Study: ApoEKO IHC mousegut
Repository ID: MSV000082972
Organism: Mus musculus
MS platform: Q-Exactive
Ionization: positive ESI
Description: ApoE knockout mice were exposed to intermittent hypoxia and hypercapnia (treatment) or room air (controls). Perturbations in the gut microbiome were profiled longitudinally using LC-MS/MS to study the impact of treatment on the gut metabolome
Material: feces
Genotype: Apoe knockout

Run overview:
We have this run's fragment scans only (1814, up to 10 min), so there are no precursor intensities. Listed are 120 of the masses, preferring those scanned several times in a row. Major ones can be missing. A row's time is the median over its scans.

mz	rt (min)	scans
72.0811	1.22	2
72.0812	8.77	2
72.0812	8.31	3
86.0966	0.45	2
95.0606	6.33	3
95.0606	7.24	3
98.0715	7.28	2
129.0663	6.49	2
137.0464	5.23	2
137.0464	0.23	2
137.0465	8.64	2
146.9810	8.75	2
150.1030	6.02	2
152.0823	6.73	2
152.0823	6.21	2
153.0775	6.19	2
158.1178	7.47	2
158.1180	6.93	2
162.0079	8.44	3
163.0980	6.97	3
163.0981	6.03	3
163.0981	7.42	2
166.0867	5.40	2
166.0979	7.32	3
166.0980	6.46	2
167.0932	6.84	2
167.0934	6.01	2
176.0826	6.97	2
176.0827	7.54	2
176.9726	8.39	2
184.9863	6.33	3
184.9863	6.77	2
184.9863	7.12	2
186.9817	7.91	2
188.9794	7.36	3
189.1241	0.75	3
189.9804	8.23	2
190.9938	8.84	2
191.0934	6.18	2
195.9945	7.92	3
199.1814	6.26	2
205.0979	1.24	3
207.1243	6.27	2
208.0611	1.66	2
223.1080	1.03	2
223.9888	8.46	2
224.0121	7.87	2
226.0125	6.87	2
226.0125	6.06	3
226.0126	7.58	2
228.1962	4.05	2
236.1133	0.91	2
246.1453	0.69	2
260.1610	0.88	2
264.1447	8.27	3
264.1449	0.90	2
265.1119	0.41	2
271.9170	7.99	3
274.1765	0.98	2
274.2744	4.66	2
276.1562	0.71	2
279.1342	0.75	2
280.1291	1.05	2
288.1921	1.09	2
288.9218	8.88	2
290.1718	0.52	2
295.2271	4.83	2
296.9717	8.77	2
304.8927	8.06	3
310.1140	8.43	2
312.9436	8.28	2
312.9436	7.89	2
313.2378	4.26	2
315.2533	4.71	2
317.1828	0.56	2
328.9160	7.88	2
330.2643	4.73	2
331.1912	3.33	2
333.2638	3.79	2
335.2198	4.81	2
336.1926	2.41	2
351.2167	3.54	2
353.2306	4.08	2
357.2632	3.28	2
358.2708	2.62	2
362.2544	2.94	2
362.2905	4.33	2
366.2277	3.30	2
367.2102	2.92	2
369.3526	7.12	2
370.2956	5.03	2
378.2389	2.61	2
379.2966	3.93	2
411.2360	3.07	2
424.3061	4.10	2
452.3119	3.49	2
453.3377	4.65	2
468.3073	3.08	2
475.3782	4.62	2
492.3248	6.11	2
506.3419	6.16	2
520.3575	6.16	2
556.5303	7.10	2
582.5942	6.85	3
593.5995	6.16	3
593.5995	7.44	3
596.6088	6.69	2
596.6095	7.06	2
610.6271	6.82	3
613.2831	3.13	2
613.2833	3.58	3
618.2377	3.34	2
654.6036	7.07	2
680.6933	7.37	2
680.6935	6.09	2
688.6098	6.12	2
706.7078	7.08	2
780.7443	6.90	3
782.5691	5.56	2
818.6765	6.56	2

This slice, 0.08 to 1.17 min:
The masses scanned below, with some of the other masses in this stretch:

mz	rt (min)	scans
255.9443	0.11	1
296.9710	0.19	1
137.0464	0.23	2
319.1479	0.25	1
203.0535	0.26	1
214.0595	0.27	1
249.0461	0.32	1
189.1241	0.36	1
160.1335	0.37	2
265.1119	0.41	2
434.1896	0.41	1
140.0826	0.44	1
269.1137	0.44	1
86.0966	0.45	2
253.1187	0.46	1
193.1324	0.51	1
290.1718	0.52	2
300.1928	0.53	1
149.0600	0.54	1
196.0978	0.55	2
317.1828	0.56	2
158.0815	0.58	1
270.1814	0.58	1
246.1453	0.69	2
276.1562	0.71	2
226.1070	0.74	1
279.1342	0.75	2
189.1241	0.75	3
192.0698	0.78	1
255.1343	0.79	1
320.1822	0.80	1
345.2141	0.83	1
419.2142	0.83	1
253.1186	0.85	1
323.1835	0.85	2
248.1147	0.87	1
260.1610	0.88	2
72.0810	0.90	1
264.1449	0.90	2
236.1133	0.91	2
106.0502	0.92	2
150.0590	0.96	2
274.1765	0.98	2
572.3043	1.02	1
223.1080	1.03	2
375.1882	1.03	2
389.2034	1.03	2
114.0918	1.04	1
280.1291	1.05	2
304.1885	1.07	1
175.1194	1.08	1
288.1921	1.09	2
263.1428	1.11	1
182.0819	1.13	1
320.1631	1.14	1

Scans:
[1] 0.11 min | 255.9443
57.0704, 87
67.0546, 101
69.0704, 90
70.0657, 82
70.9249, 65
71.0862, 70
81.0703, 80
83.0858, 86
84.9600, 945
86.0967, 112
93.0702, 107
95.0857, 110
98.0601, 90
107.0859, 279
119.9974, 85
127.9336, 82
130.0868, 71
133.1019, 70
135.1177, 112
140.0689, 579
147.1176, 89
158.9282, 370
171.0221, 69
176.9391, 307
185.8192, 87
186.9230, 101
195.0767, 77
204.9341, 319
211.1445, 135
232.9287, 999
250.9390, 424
Reads as inorganic or metal-containing ion. Estimated probability 0.80.

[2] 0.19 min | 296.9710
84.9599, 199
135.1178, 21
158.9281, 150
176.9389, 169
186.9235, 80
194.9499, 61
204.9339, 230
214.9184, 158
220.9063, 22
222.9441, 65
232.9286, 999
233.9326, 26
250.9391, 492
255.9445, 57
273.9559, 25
Reads as inorganic or metal-containing ion. Estimated probability 0.80.

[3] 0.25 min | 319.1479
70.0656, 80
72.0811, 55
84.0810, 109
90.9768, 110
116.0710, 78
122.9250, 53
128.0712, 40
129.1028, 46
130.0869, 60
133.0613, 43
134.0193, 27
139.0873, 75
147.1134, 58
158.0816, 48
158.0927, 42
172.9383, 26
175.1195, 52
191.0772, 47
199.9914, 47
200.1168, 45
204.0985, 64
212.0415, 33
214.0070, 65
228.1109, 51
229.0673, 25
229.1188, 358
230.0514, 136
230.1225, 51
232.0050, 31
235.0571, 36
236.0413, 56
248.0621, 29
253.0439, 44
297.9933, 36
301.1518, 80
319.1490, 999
Small ions: 158.0927 C6H12N3O2+, 147.1134 C6H15N2O2+, 139.0873 C7H11N2O+, 130.0869 C6H12NO2+, 129.1028 C6H13N2O+, 128.0712 C6H10NO2+, 116.0710 C5H10NO2+, 84.0810 C5H10N+, 72.0811 C4H10N+, 70.0656 C4H8N+. Formula: undetermined. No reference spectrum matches.

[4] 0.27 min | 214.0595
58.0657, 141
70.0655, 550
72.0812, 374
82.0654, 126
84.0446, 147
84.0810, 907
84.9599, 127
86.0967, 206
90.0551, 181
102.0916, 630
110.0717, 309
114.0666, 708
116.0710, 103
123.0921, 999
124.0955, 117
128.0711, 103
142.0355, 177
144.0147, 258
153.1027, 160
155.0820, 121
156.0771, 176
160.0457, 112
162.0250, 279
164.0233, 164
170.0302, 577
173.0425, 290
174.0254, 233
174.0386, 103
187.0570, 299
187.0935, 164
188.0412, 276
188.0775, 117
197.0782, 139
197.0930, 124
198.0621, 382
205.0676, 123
Tentative composition C6H13KN3O3+. This ion alone may not settle the call.

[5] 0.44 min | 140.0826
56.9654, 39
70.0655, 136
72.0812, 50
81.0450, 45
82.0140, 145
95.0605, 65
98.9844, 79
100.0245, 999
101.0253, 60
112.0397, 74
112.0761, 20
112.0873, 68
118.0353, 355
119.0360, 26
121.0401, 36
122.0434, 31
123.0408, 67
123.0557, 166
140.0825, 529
Likely formula C6H9N3O ([M+H]+, ion C6H10N3O+). Some main peaks are unassigned, so the spectrum may be mixed.

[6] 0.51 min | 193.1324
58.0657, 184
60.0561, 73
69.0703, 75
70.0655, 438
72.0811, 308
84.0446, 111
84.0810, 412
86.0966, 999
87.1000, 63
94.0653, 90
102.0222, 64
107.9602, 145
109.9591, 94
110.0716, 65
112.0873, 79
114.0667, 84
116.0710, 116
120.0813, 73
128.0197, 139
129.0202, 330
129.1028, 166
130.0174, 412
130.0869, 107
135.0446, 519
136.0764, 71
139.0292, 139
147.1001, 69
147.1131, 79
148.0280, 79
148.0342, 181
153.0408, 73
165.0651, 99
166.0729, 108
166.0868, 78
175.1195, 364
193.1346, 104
Tentative composition C11H17N2O+. Estimated probability 0.80.
Annotated peaks:
- 58.0657: C3H8N+
- 69.0703: C5H9+
- 70.0655: C4H8N+
- 72.0811: C4H10N+
- 84.0446: C4H6NO+
- 84.0810: C5H10N+
- 86.0966: C5H12N+
- 94.0653: C6H8N+ (loss of C5H9NO)
- 120.0813: C8H10N+ (loss of C3H7NO)
- 129.1028: C6H13N2O+ (loss of C5H4)
- 136.0764: C8H10NO+ (loss of C3H7N)
- 193.1346: precursor

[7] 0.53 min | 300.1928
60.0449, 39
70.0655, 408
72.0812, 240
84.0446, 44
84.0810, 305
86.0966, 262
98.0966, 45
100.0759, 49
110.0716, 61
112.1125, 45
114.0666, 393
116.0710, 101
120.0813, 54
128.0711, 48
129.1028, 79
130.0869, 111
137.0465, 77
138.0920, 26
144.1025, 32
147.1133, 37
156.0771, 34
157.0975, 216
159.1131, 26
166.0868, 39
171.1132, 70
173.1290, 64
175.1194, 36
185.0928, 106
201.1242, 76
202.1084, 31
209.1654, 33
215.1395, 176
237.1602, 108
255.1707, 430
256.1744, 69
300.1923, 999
Mass differences fit CH3NO to 255.1707. Ranked ion formulas (unconfirmed): C14H26N3O4+ 0.62. Top candidate: [M+H]+ of C14H25N3O4. Under C14H26N3O4+: fragment formulas: 255.1707 C13H23N2O3+, 237.1602 C13H21N2O2+, 215.1395 C10H19N2O3+, 209.1654 C12H21N2O+, 202.1084 C9H16NO4+, 201.1242 C9H17N2O3+, 185.0928 C8H13N2O3+, 173.1290 C8H17N2O2+, 171.1132 C8H15N2O2+, 166.0868 C9H12NO2+, 159.1131 C7H15N2O2+, 157.0975 C7H13N2O2+, 156.0771 C6H10N3O2+, 147.1133 C6H15N2O2+, 144.1025 C7H14NO2+, 138.0920 C8H12NO+, 130.0869 C6H12NO2+, 129.1028 C6H13N2O+, 128.0711 C6H10NO2+, 120.0813 C8H10N+, 114.0666 C4H8N3O+, 112.1125 C7H14N+, 110.0716 C5H8N3+, 100.0759 C5H10NO+, 98.0966 C6H12N+, 86.0966 C5H12N+, 84.0810 C5H10N+, 84.0446 C4H6NO+, 72.0812 C4H10N+, 70.0655 C4H8N+, 60.0449 C2H6NO+. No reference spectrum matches.

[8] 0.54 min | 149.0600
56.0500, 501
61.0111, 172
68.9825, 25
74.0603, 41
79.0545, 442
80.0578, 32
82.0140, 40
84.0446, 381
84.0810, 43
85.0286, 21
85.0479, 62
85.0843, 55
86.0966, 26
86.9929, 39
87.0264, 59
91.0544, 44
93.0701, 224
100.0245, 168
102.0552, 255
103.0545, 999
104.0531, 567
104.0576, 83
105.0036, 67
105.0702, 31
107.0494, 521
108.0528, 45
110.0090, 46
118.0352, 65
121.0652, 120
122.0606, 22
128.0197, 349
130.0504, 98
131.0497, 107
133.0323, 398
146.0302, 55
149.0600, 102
The ion is C9H9O2+. Possibly formed in the source. Some main peaks are unassigned, so the spectrum may be mixed.

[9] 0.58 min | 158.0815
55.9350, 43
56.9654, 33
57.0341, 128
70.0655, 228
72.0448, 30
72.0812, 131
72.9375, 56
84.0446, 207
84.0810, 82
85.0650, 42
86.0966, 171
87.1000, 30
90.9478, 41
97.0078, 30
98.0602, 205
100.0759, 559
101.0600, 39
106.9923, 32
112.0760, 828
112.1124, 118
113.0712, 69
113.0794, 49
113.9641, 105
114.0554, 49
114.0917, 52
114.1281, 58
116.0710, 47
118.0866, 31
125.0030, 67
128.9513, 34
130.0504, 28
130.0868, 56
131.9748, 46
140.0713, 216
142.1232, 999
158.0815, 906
Likely formula C7H11NO3 ([M+H]+, ion C7H12NO3+). Estimated probability 0.88.
Annotated peaks:
- 57.0341: C3H5O+
- 70.0655: C4H8N+ (loss of C3H4O3)
- 72.0812: C4H10N+ (loss of C3H2O3)
- 84.0446: C4H6NO+ (loss of C3H6O2)
- 84.0810: C5H10N+ (loss of C2H2O3)
- 85.0650: C5H9O+ (loss of C2H3NO2)
- 86.0966: C5H12N+ (loss of C2O3)
- 98.0602: C5H8NO+ (loss of C2H4O2)
- 100.0759: C5H10NO+ (loss of C2H2O2)
- 112.0760: C6H10NO+ (loss of CH2O2)
- 114.0554: C5H8NO2+ (loss of C2H4O)
- 114.0917: C6H12NO+ (loss of CO2)
- 116.0710: C5H10NO2+ (loss of C2H2O)
- 130.0868: C6H12NO2+ (loss of CO)
- 140.0713: C7H10NO2+ (loss of H2O)
- 158.0815: precursor
Candidates for C7H11NO3 [M+H]+, with the chance of each:
- N-acetylproline, CC(=O)N1CCCC1C(=O)O, p=19%
- other, p=81%

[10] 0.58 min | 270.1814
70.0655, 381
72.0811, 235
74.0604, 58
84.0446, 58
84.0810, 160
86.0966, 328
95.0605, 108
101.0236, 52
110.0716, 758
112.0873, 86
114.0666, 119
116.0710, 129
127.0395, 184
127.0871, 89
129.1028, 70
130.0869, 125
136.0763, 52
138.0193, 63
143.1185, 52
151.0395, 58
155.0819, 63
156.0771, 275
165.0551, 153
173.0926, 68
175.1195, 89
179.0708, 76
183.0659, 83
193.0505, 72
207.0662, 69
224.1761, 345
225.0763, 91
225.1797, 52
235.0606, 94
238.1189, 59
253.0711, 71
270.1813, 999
Tentative composition C13H24N3O3+. Estimated probability 0.62.
Annotated peaks:
- 70.0655: C4H8N+
- 72.0811: C4H10N+
- 74.0604: C3H8NO+
- 84.0446: C4H6NO+
- 84.0810: C5H10N+
- 86.0966: C5H12N+
- 95.0605: C5H7N2+
- 101.0236: C4H5O3+
- 110.0716: C5H8N3+
- 112.0873: C5H10N3+
- 114.0666: C4H8N3O+
- 116.0710: C5H10NO2+
- 127.0395: C6H7O3+
- 127.0871: C6H11N2O+
- 129.1028: C6H13N2O+
- 130.0869: C6H12NO2+
- 136.0763: C8H10NO+
- 138.0193: C6H4NO3+
- 143.1185: C7H15N2O+
- 155.0819: C7H11N2O2+
- 156.0771: C6H10N3O2+
- 173.0926: C7H13N2O3+ (loss of C6H11N)
- 224.1761: C12H22N3O+ (loss of CH2O2)
- 270.1813: precursor

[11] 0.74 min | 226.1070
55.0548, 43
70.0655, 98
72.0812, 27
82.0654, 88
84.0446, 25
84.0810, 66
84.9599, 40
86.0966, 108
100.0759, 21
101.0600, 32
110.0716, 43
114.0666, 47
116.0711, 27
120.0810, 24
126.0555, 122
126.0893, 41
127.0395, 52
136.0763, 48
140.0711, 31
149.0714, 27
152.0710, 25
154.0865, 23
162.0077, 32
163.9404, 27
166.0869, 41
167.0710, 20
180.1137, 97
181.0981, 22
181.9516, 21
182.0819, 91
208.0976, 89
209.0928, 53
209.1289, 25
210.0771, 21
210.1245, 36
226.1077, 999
Tentative composition C11H16NO4+. Estimated probability 0.83.
Annotated peaks:
- 55.0548: C4H7+
- 70.0655: C4H8N+
- 72.0812: C4H10N+
- 82.0654: C5H8N+
- 84.0446: C4H6NO+
- 84.0810: C5H10N+
- 86.0966: C5H12N+
- 100.0759: C5H10NO+
- 101.0600: C5H9O2+
- 116.0711: C5H10NO2+
- 120.0810: C8H10N+
- 126.0555: C6H8NO2+
- 127.0395: C6H7O3+ (loss of C5H9NO)
- 136.0763: C8H10NO+ (loss of C3H6O3)
- 140.0711: C7H10NO2+ (loss of C4H6O2)
- 152.0710: C8H10NO2+ (loss of C3H6O2)
- 154.0865: C8H12NO2+ (loss of C3H4O2)
- 166.0869: C9H12NO2+ (loss of C2H4O2)
- 167.0710: C9H11O3+ (loss of C2H5NO)
- 182.0819: C9H12NO3+ (loss of C2H4O)
- 208.0976: C11H14NO3+ (loss of H2O)
- 210.0771: C10H12NO4+ (loss of CH4)
- 226.1077: precursor

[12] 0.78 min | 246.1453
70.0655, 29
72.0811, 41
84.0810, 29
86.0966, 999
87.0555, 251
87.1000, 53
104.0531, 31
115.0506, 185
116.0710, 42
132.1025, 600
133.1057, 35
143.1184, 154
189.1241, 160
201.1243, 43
Tentatively Gly-Gly-Leu, CC(C)CC(NC(=O)CNC(=O)CN)C(=O)O or a related isomer (C10H19N3O4, [M+H]+). Estimated probability 0.61. Likely class: Carboxylic acids and derivatives.
Annotated peaks:
- 72.0811: C4H10N+
- 86.0966: C5H12N+
- 87.0555: C3H7N2O+
- 115.0506: C4H7N2O2+
- 116.0710: C5H10NO2+
- 132.1025: C6H14NO2+
- 143.1184: C7H15N2O+
- 189.1241: C8H17N2O3+ (loss of C2H3NO)
- 201.1243: C9H17N2O3+ (loss of CH3NO)

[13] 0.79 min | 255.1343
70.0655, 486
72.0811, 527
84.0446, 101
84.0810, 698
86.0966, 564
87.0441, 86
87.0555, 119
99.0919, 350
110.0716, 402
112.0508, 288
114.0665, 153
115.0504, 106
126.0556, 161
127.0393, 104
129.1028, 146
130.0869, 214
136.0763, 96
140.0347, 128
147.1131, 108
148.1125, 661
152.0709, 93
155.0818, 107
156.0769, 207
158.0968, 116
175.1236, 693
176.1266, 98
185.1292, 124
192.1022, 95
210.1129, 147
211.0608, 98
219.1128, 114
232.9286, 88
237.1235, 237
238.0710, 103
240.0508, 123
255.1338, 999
Likely formula C12H18N2O4 ([M+H]+, ion C12H19N2O4+). Estimated probability 0.71.
Annotated peaks:
- 70.0655: C4H8N+
- 72.0811: C4H10N+
- 84.0446: C4H6NO+
- 84.0810: C5H10N+
- 86.0966: C5H12N+
- 87.0441: C4H7O2+
- 87.0555: C3H7N2O+
- 99.0919: C5H11N2+
- 115.0504: C4H7N2O2+
- 126.0556: C6H8NO2+
- 127.0393: C6H7O3+
- 129.1028: C6H13N2O+
- 130.0869: C6H12NO2+
- 136.0763: C8H10NO+
- 140.0347: C6H6NO3+
- 147.1131: C6H15N2O2+
- 148.1125: C10H14N+
- 152.0709: C8H10NO2+
- 155.0818: C7H11N2O2+
- 158.0968: C11H12N+
- 175.1236: C11H15N2+ (loss of CH4O4)
- 185.1292: C9H17N2O2+ (loss of C3H2O2)
- 192.1022: C11H14NO2+ (loss of CH5NO2)
- 210.1129: C11H16NO3+ (loss of CH3NO)
- 219.1128: C12H15N2O2+ (loss of 2 H2O)
- 237.1235: C12H17N2O3+ (loss of H2O)
- 255.1338: precursor

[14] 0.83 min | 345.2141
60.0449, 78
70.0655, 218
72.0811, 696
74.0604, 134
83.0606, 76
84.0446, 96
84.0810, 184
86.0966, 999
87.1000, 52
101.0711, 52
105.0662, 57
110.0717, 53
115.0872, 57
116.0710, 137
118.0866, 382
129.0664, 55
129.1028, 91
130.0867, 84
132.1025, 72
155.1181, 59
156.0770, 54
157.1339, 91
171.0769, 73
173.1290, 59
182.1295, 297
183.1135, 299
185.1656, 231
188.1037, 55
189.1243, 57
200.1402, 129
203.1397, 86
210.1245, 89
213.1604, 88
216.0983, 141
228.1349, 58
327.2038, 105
Tentatively Gln-Val-Val, CC(C)C(NC(=O)C(NC(=O)C(N)CCC(N)=O)C(C)C)C(=O)O or a related isomer (C15H28N4O5, [M+H]+). Estimated probability 0.50.
Annotated peaks:
- 60.0449: C2H6NO+
- 70.0655: C4H8N+
- 72.0811: C4H10N+
- 74.0604: C3H8NO+
- 83.0606: C4H7N2+
- 84.0446: C4H6NO+
- 84.0810: C5H10N+
- 86.0966: C5H12N+
- 101.0711: C4H9N2O+
- 105.0662: C3H9N2O2+
- 110.0717: C5H8N3+
- 115.0872: C5H11N2O+
- 116.0710: C5H10NO2+
- 118.0866: C5H12NO2+
- 129.0664: C5H9N2O2+
- 129.1028: C6H13N2O+
- 130.0867: C6H12NO2+
- 132.1025: C6H14NO2+
- 155.1181: C8H15N2O+
- 156.0770: C6H10N3O2+
- 157.1339: C8H17N2O+
- 171.0769: C7H11N2O3+
- 173.1290: C8H17N2O2+
- 182.1295: C9H16N3O+
- 183.1135: C9H15N2O2+
- 185.1656: C10H21N2O+
- 188.1037: C7H14N3O3+
- 189.1243: C8H17N2O3+
- 200.1402: C9H18N3O2+
- 203.1397: C9H19N2O3+
- 210.1245: C10H16N3O2+
- 213.1604: C11H21N2O2+
- 216.0983: C8H14N3O4+
- 228.1349: C10H18N3O3+
- 327.2038: C15H27N4O4+ (loss of H2O)
Candidates for C15H28N4O5 [M+H]+, with the chance of each:
- Gln-Val-Val, CC(C)C(NC(=O)C(NC(=O)C(N)CCC(N)=O)C(C)C)C(=O)O, p=39%
- other, p=61%

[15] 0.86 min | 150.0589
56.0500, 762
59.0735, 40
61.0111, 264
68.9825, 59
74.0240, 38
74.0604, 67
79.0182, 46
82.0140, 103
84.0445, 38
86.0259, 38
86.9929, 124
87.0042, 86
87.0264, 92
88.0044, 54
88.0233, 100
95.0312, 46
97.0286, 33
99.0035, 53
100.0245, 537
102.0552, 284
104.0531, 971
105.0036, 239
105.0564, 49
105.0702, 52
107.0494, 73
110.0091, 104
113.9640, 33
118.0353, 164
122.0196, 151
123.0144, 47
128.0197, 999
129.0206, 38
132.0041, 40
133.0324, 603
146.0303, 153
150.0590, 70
The ion is C5H12NO2S+. Estimated probability 1.00. Likely class: Carboxylic acids and derivatives.
Annotated peaks:
- 56.0500: C3H6N+ (loss of C2H6O2S)
- 61.0111: C2H5S+ (loss of C3H7NO2)
- 74.0604: C3H8NO+ (loss of C2H4OS)
- 79.0182: C5H3O+
- 87.0264: C4H7S+ (loss of CH5NO2)
- 102.0552: C4H8NO2+ (loss of CH4S)
- 104.0531: C4H10NS+ (loss of CH2O2)
- 133.0324: C5H9O2S+ (loss of NH3)
- 150.0590: precursor

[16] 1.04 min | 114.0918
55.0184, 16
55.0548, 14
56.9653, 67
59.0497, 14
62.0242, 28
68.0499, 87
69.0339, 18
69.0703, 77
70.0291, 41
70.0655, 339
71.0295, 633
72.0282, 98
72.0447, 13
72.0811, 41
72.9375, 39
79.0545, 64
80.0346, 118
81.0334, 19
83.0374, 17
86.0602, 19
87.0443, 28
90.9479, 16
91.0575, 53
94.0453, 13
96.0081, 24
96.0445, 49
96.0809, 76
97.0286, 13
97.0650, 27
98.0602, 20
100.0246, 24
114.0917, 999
Likely formula C6H11NO ([M+H]+, ion C6H12NO+).

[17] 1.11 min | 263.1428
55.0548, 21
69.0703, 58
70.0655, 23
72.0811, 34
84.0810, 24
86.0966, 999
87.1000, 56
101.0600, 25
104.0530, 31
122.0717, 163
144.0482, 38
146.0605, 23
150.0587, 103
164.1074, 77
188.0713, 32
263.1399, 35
Likely Leu-met, CSCCC(NC(=O)C(N)CC(C)C)C(=O)O or a close isomer (C11H22N2O3S, [M+H]+). Estimated probability 0.78. Likely class: Carboxylic acids and derivatives.
Annotated peaks:
- 69.0703: C5H9+
- 86.0966: C5H12N+
- 150.0587: C5H12NO2S+
- 164.1074: C10H14NO+
Candidates for C11H22N2O3S [M+H]+, with the chance of each:
- Leu-met, CSCCC(NC(=O)C(N)CC(C)C)C(=O)O, p=42%
- H-Ile-Met-OH, CCC(C)C(N)C(=O)NC(CCSC)C(=O)O, p=8%
- other, p=50%

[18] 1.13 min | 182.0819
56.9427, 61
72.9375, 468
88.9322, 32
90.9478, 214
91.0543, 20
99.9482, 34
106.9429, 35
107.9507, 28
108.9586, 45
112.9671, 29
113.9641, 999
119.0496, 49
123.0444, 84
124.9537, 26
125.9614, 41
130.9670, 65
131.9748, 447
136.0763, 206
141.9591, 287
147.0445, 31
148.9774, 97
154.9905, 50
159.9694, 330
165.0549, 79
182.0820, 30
The ion is C9H12NO3+. Some main peaks are unassigned, so the spectrum may be mixed.

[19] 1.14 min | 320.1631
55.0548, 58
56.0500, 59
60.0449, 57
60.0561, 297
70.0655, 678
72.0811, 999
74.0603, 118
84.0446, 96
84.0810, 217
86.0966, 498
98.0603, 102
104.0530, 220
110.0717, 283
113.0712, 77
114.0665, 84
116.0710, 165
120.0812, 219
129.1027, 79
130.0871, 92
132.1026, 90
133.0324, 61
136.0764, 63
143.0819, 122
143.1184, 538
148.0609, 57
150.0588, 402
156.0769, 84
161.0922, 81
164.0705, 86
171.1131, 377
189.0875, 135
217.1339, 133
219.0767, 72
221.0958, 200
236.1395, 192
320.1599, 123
Likely formula C13H25N3O4S ([M+H]+, ion C13H26N3O4S+). Estimated probability 0.97.
Annotated peaks:
- 55.0548: C4H7+
- 56.0500: C3H6N+
- 60.0449: C2H6NO+
- 70.0655: C4H8N+
- 72.0811: C4H10N+
- 74.0603: C3H8NO+
- 84.0446: C4H6NO+
- 84.0810: C5H10N+
- 86.0966: C5H12N+
- 98.0603: C5H8NO+
- 104.0530: C4H10NS+
- 110.0717: C5H8N3+
- 113.0712: C5H9N2O+
- 114.0665: C4H8N3O+
- 116.0710: C5H10NO2+
- 120.0812: C8H10N+
- 129.1027: C6H13N2O+
- 130.0871: C6H12NO2+
- 132.1026: C6H14NO2+
- 133.0324: C5H9O2S+
- 136.0764: C8H10NO+
- 143.0819: C6H11N2O2+
- 143.1184: C7H15N2O+
- 148.0609: C5H10NO4+
- 150.0588: C5H12NO2S+
- 156.0769: C6H10N3O2+
- 161.0922: C6H13N2O3+
- 164.0705: C9H10NO2+
- 171.1131: C8H15N2O2+
- 189.0875: C7H13N2O4+
- 217.1339: C13H17N2O+
- 221.0958: C8H17N2O3S+ (loss of C5H9NO)
- 236.1395: C12H18N3O2+
Candidates for C13H25N3O4S [M+H]+, with the chance of each:
- Val-Ala-Met, CSCCC(NC(=O)C(C)NC(=O)C(N)C(C)C)C(=O)O, p=28%
- other, p=72%

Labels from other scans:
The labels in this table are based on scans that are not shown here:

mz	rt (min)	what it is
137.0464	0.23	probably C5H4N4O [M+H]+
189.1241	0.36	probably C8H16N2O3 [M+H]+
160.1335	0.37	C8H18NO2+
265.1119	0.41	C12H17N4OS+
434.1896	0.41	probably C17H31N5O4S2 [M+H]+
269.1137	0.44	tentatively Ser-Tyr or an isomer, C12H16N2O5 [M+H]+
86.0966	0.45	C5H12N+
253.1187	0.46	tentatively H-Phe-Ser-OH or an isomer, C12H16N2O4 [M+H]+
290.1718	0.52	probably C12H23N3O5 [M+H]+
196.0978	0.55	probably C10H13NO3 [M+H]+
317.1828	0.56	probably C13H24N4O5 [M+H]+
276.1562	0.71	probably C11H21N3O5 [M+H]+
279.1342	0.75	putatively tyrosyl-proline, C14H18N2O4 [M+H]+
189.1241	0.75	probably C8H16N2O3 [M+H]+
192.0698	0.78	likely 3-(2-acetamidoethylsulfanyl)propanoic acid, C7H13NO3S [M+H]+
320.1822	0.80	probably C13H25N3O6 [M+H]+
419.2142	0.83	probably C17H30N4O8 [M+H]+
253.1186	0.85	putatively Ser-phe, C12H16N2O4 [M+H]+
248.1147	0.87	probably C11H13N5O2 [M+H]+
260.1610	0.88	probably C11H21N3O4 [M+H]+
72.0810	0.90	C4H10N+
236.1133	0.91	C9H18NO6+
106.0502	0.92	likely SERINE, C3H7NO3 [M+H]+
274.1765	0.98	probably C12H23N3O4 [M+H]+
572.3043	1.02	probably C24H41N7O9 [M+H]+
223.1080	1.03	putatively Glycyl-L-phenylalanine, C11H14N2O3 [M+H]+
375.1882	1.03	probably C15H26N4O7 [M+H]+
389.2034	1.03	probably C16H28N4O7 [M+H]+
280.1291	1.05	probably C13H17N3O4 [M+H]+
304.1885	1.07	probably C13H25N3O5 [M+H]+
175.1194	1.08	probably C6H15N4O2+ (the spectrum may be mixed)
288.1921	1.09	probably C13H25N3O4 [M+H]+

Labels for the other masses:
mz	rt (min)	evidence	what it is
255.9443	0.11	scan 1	probably an inorganic or metal-containing ion
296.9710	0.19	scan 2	probably an inorganic or metal-containing ion
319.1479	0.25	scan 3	unknown
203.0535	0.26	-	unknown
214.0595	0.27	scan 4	tentatively C6H13KN3O3+
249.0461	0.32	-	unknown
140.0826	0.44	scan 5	probably C6H9N3O [M+H]+ (the spectrum may be mixed)
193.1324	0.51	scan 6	tentatively C11H17N2O+
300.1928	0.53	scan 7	unknown
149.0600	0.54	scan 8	probably C9H9O2+ (the spectrum may be mixed)
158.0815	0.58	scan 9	probably C7H11NO3 [M+H]+
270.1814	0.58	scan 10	tentatively C13H24N3O3+
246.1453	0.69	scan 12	tentatively Gly-Gly-Leu or an isomer, C10H19N3O4 [M+H]+
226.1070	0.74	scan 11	tentatively C11H16NO4+
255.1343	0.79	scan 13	probably C12H18N2O4 [M+H]+
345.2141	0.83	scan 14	tentatively Gln-Val-Val or an isomer, C15H28N4O5 [M+H]+
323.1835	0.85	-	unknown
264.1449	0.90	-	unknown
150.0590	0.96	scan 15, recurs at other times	C5H12NO2S+ (perhaps background, or a peak's tail)
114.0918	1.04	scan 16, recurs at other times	probably C6H11NO [M+H]+ (perhaps background, or a peak's tail)
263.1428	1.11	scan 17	likely Leu-met or an isomer, C11H22N2O3S [M+H]+
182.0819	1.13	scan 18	probably C9H12NO3+ (the spectrum may be mixed)
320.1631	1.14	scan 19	probably C13H25N3O4S [M+H]+